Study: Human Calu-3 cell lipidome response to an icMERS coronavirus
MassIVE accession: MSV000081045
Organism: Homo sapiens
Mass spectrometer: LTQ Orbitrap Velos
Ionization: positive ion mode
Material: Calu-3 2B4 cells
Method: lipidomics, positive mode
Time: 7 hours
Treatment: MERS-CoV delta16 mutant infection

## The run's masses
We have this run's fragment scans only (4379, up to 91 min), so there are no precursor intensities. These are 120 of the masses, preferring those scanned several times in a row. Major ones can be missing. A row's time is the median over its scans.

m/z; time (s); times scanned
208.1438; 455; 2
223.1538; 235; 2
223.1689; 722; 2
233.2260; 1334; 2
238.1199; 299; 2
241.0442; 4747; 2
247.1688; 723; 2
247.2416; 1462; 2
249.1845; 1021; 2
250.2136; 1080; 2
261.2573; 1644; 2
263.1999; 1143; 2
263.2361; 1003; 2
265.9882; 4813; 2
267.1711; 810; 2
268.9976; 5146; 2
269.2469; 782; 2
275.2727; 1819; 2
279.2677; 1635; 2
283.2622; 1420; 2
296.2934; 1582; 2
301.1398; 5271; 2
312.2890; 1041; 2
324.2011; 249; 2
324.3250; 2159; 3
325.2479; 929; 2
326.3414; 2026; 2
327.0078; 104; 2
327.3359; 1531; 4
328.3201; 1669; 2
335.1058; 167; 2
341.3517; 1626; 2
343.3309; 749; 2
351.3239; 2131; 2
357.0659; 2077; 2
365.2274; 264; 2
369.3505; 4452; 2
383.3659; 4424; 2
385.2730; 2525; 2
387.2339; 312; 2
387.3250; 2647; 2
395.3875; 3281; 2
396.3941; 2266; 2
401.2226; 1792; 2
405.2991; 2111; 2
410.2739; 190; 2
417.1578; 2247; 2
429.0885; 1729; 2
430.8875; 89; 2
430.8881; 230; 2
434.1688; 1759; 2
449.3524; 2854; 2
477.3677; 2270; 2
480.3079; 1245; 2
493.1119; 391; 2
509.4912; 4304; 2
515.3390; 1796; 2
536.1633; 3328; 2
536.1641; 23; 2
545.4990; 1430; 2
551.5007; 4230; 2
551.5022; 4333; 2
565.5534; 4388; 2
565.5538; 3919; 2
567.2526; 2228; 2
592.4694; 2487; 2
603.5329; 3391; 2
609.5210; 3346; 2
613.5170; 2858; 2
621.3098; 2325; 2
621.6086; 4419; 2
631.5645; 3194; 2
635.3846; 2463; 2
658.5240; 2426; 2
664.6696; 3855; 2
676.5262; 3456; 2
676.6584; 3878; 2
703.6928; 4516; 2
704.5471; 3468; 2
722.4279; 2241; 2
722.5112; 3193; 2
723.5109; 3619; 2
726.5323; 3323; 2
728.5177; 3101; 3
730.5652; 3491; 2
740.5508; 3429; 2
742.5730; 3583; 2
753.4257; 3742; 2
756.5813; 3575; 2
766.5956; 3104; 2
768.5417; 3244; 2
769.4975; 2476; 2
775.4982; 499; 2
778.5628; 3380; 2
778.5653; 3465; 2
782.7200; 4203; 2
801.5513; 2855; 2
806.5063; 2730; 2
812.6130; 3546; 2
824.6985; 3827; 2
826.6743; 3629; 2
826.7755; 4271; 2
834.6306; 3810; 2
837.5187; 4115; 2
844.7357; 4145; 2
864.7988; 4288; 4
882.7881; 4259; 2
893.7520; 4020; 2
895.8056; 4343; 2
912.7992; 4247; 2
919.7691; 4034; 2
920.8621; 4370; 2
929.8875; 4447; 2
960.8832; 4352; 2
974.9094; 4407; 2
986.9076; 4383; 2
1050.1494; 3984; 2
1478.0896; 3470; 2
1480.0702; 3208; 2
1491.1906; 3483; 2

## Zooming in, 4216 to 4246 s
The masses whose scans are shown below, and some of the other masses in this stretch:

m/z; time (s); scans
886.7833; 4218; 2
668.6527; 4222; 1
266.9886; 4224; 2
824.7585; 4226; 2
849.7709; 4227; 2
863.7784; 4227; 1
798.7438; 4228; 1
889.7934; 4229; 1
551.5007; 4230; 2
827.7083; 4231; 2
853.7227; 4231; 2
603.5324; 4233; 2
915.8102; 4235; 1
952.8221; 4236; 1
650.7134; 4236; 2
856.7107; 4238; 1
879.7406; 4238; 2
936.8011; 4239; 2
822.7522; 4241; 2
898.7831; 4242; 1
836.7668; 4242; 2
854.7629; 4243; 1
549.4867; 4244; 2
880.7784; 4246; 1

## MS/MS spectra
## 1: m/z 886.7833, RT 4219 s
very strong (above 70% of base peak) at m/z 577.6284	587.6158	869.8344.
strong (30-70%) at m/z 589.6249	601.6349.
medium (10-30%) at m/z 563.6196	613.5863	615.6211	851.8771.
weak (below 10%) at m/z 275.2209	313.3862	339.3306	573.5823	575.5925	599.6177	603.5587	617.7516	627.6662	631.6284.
Ion formula probably C56H104NO6+.

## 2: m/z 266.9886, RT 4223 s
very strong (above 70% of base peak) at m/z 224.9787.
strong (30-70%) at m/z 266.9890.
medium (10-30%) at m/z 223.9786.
Likely inorganic or metal-containing ion. (p = 0.80)

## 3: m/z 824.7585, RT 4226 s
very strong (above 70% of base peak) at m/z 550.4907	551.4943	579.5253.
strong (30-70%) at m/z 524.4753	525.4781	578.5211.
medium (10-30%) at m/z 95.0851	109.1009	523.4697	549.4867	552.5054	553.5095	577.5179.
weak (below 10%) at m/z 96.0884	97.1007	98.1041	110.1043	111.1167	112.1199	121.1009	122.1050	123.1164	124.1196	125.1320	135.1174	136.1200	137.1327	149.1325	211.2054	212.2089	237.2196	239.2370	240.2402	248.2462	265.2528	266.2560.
Ion formula probably C51H100NO6+. What was isolated is the M+2 isotope of that ion.

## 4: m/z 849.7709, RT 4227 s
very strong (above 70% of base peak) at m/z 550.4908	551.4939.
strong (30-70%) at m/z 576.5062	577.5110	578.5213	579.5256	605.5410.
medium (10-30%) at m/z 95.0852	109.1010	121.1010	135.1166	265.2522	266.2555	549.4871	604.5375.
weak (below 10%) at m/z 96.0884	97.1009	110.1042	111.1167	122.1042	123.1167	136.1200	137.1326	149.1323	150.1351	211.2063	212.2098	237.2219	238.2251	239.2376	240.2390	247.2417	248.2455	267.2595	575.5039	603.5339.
Ion formula probably C53H102NO6+. What was isolated is the M+1 isotope of that ion.

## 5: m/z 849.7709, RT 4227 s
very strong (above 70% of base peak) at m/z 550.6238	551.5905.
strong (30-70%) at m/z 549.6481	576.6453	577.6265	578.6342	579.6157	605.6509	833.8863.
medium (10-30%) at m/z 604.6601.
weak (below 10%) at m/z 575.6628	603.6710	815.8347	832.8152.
Ion formula probably C53H102NO6+. What was isolated is the M+1 isotope of that ion.

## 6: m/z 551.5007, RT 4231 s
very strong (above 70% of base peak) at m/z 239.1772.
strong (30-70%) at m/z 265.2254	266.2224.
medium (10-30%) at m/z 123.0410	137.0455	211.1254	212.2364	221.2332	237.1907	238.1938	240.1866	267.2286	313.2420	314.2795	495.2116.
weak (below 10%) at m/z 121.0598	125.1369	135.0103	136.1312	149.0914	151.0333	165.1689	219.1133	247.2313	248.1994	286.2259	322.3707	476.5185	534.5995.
Ion formula C35H67O4+; adduct and structure open. A better scan would help confirm this.

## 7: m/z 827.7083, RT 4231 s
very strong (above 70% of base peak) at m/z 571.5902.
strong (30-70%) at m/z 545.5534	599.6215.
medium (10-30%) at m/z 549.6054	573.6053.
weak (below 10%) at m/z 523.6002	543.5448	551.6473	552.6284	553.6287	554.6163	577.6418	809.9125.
Ion formula C51H96NaO6+; adduct and structure open. A better scan would help confirm this.

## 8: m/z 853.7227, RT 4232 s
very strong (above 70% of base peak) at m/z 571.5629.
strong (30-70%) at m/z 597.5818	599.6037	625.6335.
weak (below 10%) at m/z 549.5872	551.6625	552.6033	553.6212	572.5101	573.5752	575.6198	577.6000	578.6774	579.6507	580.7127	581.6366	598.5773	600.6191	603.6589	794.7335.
Ion formula C53H98NaO6+; adduct and structure open. A better scan would help confirm this.

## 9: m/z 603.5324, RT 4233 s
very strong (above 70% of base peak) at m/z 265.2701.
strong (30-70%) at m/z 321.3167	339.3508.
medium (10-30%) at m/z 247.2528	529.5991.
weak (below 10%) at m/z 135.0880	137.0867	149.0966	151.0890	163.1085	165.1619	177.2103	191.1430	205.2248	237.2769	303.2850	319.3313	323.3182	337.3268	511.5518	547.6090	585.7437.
Ion formula probably C39H71O4+.

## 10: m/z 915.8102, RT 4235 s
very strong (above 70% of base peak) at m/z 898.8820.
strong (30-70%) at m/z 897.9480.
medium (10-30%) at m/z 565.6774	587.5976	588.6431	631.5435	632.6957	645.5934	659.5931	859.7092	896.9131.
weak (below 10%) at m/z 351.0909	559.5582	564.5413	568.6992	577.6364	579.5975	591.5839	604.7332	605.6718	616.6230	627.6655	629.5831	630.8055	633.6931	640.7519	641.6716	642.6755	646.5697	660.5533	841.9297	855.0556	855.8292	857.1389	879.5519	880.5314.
Ion formula probably C57H107N2O6+. Another ion of the same compound would help confirm this.

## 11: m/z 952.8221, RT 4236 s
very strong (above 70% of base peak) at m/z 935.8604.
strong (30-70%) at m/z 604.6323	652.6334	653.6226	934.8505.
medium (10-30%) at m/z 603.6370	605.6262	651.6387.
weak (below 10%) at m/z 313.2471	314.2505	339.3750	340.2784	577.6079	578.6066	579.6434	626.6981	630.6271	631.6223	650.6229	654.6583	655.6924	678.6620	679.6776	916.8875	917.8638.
Ion formula probably C61H108NO6+. What was isolated is the M+2 isotope of that ion.

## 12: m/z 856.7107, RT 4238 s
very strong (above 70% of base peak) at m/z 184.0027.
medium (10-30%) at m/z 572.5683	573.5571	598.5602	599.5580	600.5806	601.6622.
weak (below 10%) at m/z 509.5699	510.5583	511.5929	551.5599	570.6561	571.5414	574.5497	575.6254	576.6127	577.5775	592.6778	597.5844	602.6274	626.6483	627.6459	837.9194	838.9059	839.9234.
Ion formula probably C50H99NO7P+. A better scan would help confirm this.

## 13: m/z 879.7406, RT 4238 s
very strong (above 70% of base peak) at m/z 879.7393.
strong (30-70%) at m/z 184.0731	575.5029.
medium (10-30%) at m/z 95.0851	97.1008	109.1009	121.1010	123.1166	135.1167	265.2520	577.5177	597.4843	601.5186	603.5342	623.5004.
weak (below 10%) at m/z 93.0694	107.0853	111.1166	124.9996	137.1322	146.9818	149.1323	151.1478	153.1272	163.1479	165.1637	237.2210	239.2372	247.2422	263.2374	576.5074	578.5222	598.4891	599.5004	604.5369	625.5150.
Low-mass fragments fit 163.1479 C12H19+, 151.1478 C11H19+, 149.1323 C11H17+, 137.1322 C10H17+, 135.1167 C10H15+, 123.1166 C9H15+, 121.1010 C9H13+, 111.1166 C8H15+, 109.1009 C8H13+, 107.0853 C8H11+, 97.1008 C7H13+, 95.0851 C7H11+, 93.0694 C7H9+.

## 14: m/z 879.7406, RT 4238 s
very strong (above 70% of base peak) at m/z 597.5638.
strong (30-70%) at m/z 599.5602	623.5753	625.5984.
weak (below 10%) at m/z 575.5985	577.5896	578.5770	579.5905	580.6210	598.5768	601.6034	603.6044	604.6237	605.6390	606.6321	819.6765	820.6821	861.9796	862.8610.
Ion formula C55H100NaO6+; adduct and structure open. A better scan would help confirm this.

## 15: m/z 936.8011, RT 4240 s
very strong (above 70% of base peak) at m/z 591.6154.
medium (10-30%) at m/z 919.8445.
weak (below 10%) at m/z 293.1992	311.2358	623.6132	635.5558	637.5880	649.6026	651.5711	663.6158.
Ion formula probably C60H106NO6+.

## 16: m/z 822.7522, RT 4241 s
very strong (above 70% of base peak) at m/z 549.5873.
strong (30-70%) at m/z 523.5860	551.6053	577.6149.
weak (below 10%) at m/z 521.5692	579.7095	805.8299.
Ion formula probably C51H100NO6+. A better scan would help confirm this.

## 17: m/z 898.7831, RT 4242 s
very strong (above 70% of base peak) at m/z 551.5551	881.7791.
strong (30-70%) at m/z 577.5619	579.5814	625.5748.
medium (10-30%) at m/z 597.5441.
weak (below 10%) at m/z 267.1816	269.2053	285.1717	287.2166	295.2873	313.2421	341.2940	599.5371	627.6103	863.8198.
Ion formula C57H104NO6+; adduct and structure open. A better scan would help confirm this. (p = 0.91).
Peaks:
m/z 551.5551 C40H71+
m/z 597.5441 C37H73O5+
m/z 599.5371 C40H71O3+
m/z 625.5748 C39H77O5+
m/z 881.7791 C57H103NO5+•

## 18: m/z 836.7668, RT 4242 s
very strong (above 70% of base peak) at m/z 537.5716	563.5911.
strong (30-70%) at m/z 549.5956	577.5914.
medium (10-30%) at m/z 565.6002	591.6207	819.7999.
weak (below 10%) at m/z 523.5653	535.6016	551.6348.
Ion formula C52H102NO6+; adduct and structure open. A better scan would help confirm this.

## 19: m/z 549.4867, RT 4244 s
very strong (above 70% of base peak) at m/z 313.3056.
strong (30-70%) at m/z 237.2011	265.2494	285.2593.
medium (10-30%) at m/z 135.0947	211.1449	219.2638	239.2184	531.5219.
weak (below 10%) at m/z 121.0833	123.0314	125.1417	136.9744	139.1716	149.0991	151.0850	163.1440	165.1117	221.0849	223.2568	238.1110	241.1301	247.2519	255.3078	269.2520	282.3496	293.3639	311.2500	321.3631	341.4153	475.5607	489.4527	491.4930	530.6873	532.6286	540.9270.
Ion formula C35H65O4+; adduct and structure open. A better scan would help confirm this.

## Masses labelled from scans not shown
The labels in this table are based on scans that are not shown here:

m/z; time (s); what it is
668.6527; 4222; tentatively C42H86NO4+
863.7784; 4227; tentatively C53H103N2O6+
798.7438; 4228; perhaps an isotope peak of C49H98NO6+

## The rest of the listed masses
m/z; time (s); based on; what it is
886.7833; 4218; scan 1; tentatively C56H104NO6+
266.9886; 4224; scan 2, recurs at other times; probably an inorganic or metal-containing ion (perhaps background, or a peak's tail)
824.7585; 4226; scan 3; perhaps an isotope peak of C51H100NO6+
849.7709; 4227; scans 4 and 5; perhaps an isotope peak of C53H102NO6+
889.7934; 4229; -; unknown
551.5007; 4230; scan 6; probably C35H67O4+
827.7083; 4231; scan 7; probably C51H96NaO6+
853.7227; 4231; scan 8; probably C53H98NaO6+
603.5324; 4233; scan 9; tentatively C39H71O4+
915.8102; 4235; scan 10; tentatively C57H107N2O6+
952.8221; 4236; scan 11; perhaps an isotope peak of C61H108NO6+
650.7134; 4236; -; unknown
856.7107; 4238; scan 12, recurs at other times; tentatively C50H99NO7P+ (perhaps background, or a peak's tail)
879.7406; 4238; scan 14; probably C55H100NaO6+
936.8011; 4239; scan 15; tentatively C60H106NO6+
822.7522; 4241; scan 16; tentatively C51H100NO6+
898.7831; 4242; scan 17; probably C57H104NO6+
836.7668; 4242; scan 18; probably C52H102NO6+
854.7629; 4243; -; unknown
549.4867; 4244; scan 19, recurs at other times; probably C35H65O4+ (perhaps background, or a peak's tail)
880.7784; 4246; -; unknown